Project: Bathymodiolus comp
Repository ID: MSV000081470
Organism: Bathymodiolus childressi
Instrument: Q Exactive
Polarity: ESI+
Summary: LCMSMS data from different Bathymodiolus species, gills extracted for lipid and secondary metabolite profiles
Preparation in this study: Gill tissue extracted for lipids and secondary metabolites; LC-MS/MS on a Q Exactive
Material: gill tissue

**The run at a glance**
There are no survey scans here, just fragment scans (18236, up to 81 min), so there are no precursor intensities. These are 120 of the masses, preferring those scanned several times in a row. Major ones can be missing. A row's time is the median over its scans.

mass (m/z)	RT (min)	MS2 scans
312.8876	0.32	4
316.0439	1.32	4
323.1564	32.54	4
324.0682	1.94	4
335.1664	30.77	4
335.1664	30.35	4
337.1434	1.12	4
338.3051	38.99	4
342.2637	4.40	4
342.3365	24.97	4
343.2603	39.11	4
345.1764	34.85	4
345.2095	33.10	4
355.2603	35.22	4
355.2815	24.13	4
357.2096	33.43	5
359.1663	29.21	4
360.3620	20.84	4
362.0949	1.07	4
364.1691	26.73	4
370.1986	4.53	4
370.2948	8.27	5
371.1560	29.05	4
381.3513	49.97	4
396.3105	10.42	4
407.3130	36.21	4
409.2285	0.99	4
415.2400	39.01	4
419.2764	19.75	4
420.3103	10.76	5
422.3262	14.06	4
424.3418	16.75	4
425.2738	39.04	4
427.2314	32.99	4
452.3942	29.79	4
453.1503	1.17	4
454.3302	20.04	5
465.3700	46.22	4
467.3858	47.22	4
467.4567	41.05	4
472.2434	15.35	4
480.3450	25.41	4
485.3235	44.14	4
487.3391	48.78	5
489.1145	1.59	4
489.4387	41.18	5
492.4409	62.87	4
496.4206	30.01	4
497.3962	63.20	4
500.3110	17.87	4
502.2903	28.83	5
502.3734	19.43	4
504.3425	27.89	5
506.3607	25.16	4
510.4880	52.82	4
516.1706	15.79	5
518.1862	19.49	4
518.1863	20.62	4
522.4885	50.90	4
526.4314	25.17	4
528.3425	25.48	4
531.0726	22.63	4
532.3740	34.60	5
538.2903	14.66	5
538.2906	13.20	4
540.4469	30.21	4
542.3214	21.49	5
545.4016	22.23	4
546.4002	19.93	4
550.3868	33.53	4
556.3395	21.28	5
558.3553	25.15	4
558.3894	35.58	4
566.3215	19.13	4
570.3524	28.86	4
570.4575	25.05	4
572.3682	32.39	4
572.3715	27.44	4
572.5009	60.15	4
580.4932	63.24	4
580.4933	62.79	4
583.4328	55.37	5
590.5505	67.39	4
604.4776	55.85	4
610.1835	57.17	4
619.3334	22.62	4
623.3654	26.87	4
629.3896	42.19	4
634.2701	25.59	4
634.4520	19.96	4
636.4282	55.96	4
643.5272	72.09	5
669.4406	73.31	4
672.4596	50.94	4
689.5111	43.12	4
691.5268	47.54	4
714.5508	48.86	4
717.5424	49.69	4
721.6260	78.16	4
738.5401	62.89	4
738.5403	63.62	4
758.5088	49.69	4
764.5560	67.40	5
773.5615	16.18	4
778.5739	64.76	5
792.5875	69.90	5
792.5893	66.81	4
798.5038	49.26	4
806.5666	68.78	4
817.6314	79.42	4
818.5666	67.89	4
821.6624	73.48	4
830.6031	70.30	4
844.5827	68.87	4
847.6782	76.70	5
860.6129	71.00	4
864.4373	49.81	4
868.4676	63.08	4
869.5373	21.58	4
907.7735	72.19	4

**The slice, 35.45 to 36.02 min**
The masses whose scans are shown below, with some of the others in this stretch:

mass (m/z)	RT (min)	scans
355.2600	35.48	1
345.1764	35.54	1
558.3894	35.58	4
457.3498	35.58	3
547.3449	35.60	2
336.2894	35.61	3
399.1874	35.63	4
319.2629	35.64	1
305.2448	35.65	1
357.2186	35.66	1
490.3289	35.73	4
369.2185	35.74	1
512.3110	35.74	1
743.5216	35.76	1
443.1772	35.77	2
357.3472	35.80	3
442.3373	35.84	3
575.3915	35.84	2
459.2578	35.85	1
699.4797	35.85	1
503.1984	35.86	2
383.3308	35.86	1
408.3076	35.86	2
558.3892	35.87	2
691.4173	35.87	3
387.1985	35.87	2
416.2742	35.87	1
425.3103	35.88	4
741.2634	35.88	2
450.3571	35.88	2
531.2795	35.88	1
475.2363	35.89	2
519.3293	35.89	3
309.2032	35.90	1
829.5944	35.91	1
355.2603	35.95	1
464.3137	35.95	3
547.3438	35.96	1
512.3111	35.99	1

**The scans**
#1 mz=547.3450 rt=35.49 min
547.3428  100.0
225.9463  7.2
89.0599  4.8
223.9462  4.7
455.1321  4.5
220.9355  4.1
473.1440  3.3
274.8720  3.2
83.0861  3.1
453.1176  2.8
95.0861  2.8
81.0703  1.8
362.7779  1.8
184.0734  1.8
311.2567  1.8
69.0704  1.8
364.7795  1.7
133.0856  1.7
By mass alone: 95.0861 C7H11+, 89.0599 C4H9O2+, 83.0861 C6H11+, 81.0703 C6H9+, 69.0704 C5H9+. Commonly read as 89.0599 (polyethylene glycol unit), though other structures fit. No confident formula. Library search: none.

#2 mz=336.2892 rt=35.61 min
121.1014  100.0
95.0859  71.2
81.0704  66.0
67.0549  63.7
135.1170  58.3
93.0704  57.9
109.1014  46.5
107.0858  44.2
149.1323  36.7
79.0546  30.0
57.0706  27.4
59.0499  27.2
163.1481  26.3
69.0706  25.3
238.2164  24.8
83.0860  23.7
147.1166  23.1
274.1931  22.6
Ion formula C21H38NO2+; adduct and structure open. (p = 0.93).
Assigned peaks:
  m/z 238.2164 C15H28NO+ (loss of C6H10O)
  m/z 163.1481 C12H19+
  m/z 149.1323 C11H17+
  m/z 147.1166 C11H15+
  m/z 135.1170 C10H15+
  m/z 121.1014 C9H13+
  m/z 109.1014 C8H13+
  m/z 107.0858 C8H11+
  m/z 95.0859 C7H11+
  m/z 93.0704 C7H9+
  m/z 83.0860 C6H11+
  m/z 81.0704 C6H9+
  m/z 79.0546 C6H7+
  m/z 69.0706 C5H9+
  m/z 67.0549 C5H7+
  m/z 59.0499 C3H7O+
  m/z 57.0706 C4H9+

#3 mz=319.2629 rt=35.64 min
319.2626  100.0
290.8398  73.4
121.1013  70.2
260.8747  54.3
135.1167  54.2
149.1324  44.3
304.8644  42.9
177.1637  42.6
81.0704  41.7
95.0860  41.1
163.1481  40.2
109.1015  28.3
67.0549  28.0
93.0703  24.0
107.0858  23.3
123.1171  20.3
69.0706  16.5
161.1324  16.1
Ion formula C21H35O2+; adduct and structure open. (p = 0.96).
Assigned peaks:
  m/z 319.2626 C21H35O2+ precursor
  m/z 177.1637 C13H21+
  m/z 163.1481 C12H19+
  m/z 161.1324 C12H17+
  m/z 149.1324 C11H17+
  m/z 135.1167 C10H15+
  m/z 123.1171 C9H15+
  m/z 121.1013 C9H13+
  m/z 109.1015 C8H13+
  m/z 107.0858 C8H11+
  m/z 95.0860 C7H11+
  m/z 93.0703 C7H9+
  m/z 81.0704 C6H9+
  m/z 69.0706 C5H9+
  m/z 67.0549 C5H7+

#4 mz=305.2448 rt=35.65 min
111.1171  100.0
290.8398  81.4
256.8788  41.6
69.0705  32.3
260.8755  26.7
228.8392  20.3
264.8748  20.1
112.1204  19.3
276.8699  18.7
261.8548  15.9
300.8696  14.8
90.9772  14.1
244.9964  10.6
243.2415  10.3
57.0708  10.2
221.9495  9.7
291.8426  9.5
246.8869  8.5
By mass alone: 111.1171 C8H15+, 69.0705 C5H9+. No confident formula. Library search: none.

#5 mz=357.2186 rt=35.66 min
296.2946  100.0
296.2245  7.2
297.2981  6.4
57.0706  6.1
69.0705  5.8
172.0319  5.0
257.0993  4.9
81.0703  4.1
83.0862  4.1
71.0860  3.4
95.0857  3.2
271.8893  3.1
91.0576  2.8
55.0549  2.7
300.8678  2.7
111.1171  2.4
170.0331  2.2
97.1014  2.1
Ion formula C21H34KO2+; adduct and structure open. Another ion of the same compound would help confirm this. Some main peaks are unassigned, so the spectrum may be mixed.

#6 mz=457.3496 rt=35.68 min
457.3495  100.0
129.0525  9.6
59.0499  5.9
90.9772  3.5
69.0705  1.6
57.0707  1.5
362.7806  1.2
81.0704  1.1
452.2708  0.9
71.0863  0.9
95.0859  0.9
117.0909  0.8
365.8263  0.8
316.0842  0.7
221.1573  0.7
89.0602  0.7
By mass alone: 117.0909 C6H13O2+, 95.0859 C7H11+, 89.0602 C4H9O2+, 81.0704 C6H9+, 71.0863 C5H11+, 69.0705 C5H9+. No confident formula. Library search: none.

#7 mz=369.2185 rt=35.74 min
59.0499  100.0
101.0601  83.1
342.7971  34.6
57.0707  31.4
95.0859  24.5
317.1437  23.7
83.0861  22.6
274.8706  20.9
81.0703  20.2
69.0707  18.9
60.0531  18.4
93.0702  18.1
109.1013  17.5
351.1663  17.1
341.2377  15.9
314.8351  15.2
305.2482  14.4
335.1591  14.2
By mass alone: 109.1013 C8H13+, 101.0601 C5H9O2+, 95.0859 C7H11+, 93.0702 C7H9+, 83.0861 C6H11+, 81.0703 C6H9+. No confident formula. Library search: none.

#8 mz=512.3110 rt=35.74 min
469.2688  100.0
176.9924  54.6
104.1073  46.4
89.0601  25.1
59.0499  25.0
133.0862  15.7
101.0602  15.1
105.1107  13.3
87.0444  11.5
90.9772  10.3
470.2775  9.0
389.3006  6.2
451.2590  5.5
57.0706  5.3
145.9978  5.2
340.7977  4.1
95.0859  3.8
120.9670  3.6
Likely formula C25H48NO6P ([M+Na]+, ion C25H48NNaO6P+). (p = 0.96). Class: Glycerophospholipids.
Structure candidates for C25H48NO6P [M+Na]+, most likely first:
  0.57 CCCCCCCCC=CCCCCCCCCC#COCC(O)COP(=O)(O)OCCN
  0.43 not listed
Assigned peaks:
  m/z 469.2688 C23H43NaO6P+ (loss of C2H5N)
  m/z 451.2590 C23H41NaO5P+ (loss of C2H7NO)
  m/z 176.9924 C3H7NaO5P+
  m/z 145.9978 C2H6NNaO3P+
  m/z 104.1073 C5H14NO+
  m/z 101.0602 C5H9O2+
  m/z 87.0444 C4H7O2+
  m/z 59.0499 C3H7O+
  m/z 57.0706 C4H9+

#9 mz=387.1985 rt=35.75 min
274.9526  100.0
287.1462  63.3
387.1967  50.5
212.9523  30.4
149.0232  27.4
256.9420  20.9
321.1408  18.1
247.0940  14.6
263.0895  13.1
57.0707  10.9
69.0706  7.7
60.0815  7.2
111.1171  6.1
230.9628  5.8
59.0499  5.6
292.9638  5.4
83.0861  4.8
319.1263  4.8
By mass alone: 111.1171 C8H15+, 69.0706 C5H9+. No confident formula. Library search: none.

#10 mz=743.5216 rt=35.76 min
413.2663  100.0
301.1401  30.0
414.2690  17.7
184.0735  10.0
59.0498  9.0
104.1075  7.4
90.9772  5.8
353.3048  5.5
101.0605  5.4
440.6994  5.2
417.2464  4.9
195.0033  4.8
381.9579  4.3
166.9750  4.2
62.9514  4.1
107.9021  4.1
By mass alone: 104.1075 C5H14NO+, 101.0605 C5H9O2+, 59.0498 C3H7O+. No confident formula. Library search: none.

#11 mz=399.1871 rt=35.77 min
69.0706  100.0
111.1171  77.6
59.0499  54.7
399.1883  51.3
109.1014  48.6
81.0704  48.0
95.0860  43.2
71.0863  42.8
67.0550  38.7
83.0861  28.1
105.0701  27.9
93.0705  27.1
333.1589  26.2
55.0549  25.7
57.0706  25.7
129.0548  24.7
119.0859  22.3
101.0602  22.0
By mass alone: 129.0548 C6H9O3+, 119.0859 C9H11+, 111.1171 C8H15+, 109.1014 C8H13+, 105.0701 C8H9+, 101.0602 C5H9O2+, 95.0860 C7H11+, 93.0705 C7H9+, 83.0861 C6H11+, 81.0704 C6H9+, 71.0863 C5H11+, 69.0706 C5H9+, 57.0706 C4H9+, 55.0549 C4H7+. No confident formula. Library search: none.

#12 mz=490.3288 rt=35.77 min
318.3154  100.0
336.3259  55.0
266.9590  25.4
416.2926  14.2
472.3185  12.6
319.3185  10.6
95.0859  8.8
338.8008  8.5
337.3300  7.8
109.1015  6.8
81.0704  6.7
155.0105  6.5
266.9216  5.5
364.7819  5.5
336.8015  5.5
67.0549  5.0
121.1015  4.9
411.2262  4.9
A weak lead: LPE O-20:3, C25H48NO6P, [M+H]+. (p = 0.88).
Assigned peaks:
  m/z 472.3185 C25H47NO5P+ (loss of H2O)
  m/z 416.2926 C22H43NO4P+ (loss of C3H6O2)
  m/z 336.3259 C22H42NO+
  m/z 318.3154 C22H40N+
  m/z 155.0105 C3H8O5P+
  m/z 121.1015 C9H13+
  m/z 109.1015 C8H13+
  m/z 95.0859 C7H11+
  m/z 81.0704 C6H9+
  m/z 67.0549 C5H7+

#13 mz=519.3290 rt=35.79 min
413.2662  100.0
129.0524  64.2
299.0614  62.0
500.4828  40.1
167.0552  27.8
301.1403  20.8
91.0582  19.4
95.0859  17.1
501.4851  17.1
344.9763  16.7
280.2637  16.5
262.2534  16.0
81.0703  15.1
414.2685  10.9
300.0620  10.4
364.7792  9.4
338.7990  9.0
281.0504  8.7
By mass alone: 95.0859 C7H11+, 81.0703 C6H9+. No confident formula. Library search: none.

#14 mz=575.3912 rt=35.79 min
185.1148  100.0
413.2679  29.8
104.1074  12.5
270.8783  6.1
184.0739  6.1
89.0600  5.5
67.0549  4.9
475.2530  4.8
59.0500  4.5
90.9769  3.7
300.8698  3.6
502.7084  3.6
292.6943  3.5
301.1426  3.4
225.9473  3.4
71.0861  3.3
By mass alone: 104.1074 C5H14NO+, 89.0600 C4H9O2+. No confident formula. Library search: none.

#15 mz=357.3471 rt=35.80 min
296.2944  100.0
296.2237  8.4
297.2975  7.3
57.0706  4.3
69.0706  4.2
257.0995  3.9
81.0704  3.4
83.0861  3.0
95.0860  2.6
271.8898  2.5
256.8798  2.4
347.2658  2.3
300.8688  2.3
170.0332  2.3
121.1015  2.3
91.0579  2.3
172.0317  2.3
Tentative composition C21H45N2O2+.

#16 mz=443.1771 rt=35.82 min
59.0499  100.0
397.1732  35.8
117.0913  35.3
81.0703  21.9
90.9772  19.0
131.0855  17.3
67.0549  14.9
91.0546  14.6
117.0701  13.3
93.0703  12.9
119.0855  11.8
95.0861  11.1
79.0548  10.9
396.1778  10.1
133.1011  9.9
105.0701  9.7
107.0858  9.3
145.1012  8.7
Neutral losses: CH2O2 to 397.1732. By mass alone: 145.1012 C11H13+, 133.1011 C10H13+, 131.0855 C10H11+, 119.0855 C9H11+, 117.0913 C6H13O2+, 117.0701 C9H9+, 107.0858 C8H11+, 105.0701 C8H9+, 95.0861 C7H11+, 93.0703 C7H9+, 91.0546 C7H7+, 81.0703 C6H9+, 79.0548 C6H7+, 67.0549 C5H7+. No confident formula. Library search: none.

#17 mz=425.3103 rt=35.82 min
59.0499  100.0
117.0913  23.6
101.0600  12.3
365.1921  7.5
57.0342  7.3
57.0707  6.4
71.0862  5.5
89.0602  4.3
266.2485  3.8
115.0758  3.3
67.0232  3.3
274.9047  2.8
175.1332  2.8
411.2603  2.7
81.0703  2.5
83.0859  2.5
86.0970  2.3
[M+H]+ of C21H44O8, probably PPG (7), CC(O)COC(C)COC(C)COC(C)COC(C)COC(C)COC(C)CO. (p = 0.70). Class: Organooxygen compounds.
Structure candidates for C21H44O8 [M+H]+, most likely first:
  0.70 PPG (7), CC(O)COC(C)COC(C)COC(C)COC(C)COC(C)COC(C)CO
  0.30 not listed
Assigned peaks:
  m/z 117.0913 C6H13O2+
  m/z 101.0600 C5H9O2+
  m/z 89.0602 C4H9O2+
  m/z 71.0862 C5H11+
  m/z 59.0499 C3H7O+
  m/z 57.0707 C4H9+
  m/z 57.0342 C3H5O+

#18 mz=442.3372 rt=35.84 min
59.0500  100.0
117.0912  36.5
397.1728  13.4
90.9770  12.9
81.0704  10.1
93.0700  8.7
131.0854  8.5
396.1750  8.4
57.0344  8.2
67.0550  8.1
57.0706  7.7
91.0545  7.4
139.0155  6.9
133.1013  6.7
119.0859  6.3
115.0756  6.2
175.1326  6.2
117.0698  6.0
Likely PPG (7), CC(O)COC(C)COC(C)COC(C)COC(C)COC(C)COC(C)CO or a close isomer (C21H44O8, [M+NH4]+). (p = 0.86). Class: Organooxygen compounds.
Structure candidates for C21H44O8 [M+NH4]+, most likely first:
  0.31 PPG (7), CC(O)COC(C)COC(C)COC(C)COC(C)COC(C)COC(C)CO
  0.06 CC(O)COCC(C)OCC(C)OCC(C)OCC(C)OCC(C)OCC(C)O
  0.63 not listed
Assigned peaks:
  m/z 175.1326 C9H19O3+
  m/z 133.1013 C10H13+
  m/z 131.0854 C10H11+
  m/z 119.0859 C9H11+
  m/z 117.0912 C6H13O2+
  m/z 117.0698 C9H9+
  m/z 115.0756 C6H11O2+
  m/z 93.0700 C7H9+
  m/z 91.0545 C7H7+
  m/z 81.0704 C6H9+
  m/z 67.0550 C5H7+
  m/z 59.0500 C3H7O+
  m/z 57.0706 C4H9+
  m/z 57.0344 C3H5O+

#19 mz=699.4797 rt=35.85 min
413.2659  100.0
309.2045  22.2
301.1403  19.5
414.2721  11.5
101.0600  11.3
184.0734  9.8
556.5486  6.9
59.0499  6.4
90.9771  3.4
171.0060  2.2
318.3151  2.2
Tentative composition C40H68NaO8+.

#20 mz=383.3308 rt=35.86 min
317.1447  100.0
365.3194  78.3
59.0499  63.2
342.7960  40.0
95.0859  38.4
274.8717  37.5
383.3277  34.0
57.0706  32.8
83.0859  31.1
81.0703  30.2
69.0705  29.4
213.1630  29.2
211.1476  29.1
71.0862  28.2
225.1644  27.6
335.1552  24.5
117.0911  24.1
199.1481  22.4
Ion formula C27H43O+; adduct and structure open.

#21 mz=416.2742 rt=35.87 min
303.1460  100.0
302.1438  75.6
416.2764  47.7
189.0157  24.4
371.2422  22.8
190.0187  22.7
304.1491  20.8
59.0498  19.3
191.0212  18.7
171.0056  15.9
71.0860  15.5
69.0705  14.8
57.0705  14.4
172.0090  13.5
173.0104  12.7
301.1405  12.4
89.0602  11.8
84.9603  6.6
By mass alone: 89.0602 C4H9O2+, 71.0860 C5H11+, 69.0705 C5H9+, 59.0498 C3H7O+, 57.0705 C4H9+. No confident formula. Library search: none.

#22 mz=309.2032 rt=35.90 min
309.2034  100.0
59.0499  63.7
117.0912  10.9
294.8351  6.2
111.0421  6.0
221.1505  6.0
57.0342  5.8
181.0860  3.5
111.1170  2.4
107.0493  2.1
Tentatively 2,2,4-Trimethyl-1,3-pentadienol diisobutyrate, CC(C)C(=O)OCC(C)(C)C(OC(=O)C(C)C)C(C)C (C16H30O4, [M+Na]+). (p = 0.52).
Structure candidates for C16H30O4 [M+Na]+, most likely first:
  0.52 2,2,4-Trimethyl-1,3-pentadienol diisobutyrate, CC(C)C(=O)OCC(C)(C)C(OC(=O)C(C)C)C(C)C
  0.48 not listed
Assigned peaks:
  m/z 309.2034 C16H30NaO4+ precursor
  m/z 117.0912 C6H13O2+
  m/z 111.0421 C4H8NaO2+
  m/z 59.0499 C3H7O+
  m/z 57.0342 C3H5O+

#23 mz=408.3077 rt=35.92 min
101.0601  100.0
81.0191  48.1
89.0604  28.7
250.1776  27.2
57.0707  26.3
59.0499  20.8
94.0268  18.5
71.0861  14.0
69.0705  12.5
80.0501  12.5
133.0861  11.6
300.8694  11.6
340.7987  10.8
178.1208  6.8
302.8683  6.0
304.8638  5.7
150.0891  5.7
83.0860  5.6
By mass alone: 133.0861 C6H13O3+, 101.0601 C5H9O2+, 89.0604 C4H9O2+, 83.0860 C6H11+, 80.0501 C5H6N+, 71.0861 C5H11+, 69.0705 C5H9+. Commonly read as 89.0604 (polyethylene glycol unit), though other structures fit. No confident formula. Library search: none.

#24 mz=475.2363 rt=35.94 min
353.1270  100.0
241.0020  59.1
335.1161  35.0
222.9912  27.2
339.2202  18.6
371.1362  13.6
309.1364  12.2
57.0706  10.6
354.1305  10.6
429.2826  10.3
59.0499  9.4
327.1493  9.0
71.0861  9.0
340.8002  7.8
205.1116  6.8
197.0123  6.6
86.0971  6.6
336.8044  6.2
By mass alone: 86.0971 C5H12N+, 71.0861 C5H11+, 57.0706 C4H9+. No confident formula. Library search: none.

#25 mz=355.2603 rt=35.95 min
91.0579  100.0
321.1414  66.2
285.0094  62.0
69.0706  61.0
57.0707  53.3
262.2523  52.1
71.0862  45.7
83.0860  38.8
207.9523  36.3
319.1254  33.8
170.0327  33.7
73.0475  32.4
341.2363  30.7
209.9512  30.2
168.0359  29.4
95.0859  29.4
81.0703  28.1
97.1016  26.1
By mass alone: 97.1016 C7H13+, 95.0859 C7H11+, 83.0860 C6H11+, 81.0703 C6H9+, 71.0862 C5H11+, 69.0706 C5H9+. No confident formula. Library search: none.

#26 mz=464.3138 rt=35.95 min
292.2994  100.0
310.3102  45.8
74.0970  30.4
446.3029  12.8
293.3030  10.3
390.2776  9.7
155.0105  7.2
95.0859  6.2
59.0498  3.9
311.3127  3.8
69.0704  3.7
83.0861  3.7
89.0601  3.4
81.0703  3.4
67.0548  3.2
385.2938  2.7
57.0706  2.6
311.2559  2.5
Ion formula C23H47NO6P+; adduct and structure open.

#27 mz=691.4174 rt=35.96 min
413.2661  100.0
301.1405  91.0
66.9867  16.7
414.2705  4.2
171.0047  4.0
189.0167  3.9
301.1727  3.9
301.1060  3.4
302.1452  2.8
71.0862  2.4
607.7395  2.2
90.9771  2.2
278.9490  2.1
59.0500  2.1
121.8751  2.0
Likely formula C40H60O8 ([M+Na]+, ion C40H60NaO8+).

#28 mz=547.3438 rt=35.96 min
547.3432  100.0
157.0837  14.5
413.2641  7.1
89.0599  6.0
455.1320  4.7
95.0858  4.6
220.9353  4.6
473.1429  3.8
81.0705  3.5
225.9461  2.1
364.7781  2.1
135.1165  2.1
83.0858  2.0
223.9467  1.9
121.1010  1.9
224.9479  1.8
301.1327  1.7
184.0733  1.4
By mass alone: 95.0858 C7H11+, 89.0599 C4H9O2+, 83.0858 C6H11+, 81.0705 C6H9+. Commonly read as 89.0599 (polyethylene glycol unit), though other structures fit. No confident formula. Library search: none.

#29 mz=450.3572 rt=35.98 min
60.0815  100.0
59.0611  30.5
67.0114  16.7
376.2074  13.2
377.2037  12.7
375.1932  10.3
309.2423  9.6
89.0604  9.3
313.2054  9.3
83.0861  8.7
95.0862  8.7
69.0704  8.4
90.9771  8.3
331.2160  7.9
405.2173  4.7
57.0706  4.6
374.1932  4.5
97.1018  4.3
By mass alone: 95.0862 C7H11+, 89.0604 C4H9O2+, 83.0861 C6H11+, 69.0704 C5H9+. No confident formula. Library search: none.

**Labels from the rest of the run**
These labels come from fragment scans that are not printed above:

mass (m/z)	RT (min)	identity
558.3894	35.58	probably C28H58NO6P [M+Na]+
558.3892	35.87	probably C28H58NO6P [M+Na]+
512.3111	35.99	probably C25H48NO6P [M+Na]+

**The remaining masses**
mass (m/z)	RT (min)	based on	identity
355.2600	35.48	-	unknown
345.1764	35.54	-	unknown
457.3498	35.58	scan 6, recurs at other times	unknown (perhaps background, or a peak's tail)
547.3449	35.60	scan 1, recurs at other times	unknown (perhaps background, or a peak's tail)
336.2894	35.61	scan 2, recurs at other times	C21H38NO2+ (perhaps background, or a peak's tail)
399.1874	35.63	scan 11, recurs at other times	unknown (perhaps background, or a peak's tail)
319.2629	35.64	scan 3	C21H35O2+
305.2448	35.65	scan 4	unknown
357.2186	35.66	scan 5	probably C21H34KO2+ (the spectrum may be mixed)
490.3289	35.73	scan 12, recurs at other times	tentatively LPE O-20:3, C25H48NO6P [M+H]+ (perhaps background, or a peak's tail)
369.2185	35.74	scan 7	unknown
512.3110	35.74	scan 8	probably C25H48NO6P [M+Na]+
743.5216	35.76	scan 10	unknown
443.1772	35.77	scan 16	unknown
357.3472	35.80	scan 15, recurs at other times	tentatively C21H45N2O2+ (perhaps background, or a peak's tail)
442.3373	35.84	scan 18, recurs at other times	likely PPG (7) or an isomer, C21H44O8 [M+NH4]+, usually a lab contaminant (perhaps background, or a peak's tail)
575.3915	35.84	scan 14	unknown
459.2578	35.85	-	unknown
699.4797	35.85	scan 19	tentatively C40H68NaO8+
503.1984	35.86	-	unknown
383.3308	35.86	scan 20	probably C27H43O+
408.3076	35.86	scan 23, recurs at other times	unknown (perhaps background, or a peak's tail)
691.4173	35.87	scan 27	probably C40H60O8 [M+Na]+
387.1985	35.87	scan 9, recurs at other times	unknown (perhaps background, or a peak's tail)
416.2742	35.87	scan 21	unknown
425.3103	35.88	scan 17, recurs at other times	likely PPG (7), C21H44O8 [M+H]+, usually a lab contaminant (perhaps background, or a peak's tail)
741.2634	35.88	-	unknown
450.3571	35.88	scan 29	unknown
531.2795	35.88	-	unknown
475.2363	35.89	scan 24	unknown
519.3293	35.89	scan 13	unknown
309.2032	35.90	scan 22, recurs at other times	tentatively 2,2,4-Trimethyl-1,3-pentadienol diisobutyrate, C16H30O4 [M+Na]+, usually a lab contaminant (perhaps background, or a peak's tail)
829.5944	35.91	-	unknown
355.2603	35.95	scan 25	unknown
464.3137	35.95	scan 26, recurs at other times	probably C23H47NO6P+ (perhaps background, or a peak's tail)
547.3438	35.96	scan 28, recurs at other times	unknown (perhaps background, or a peak's tail)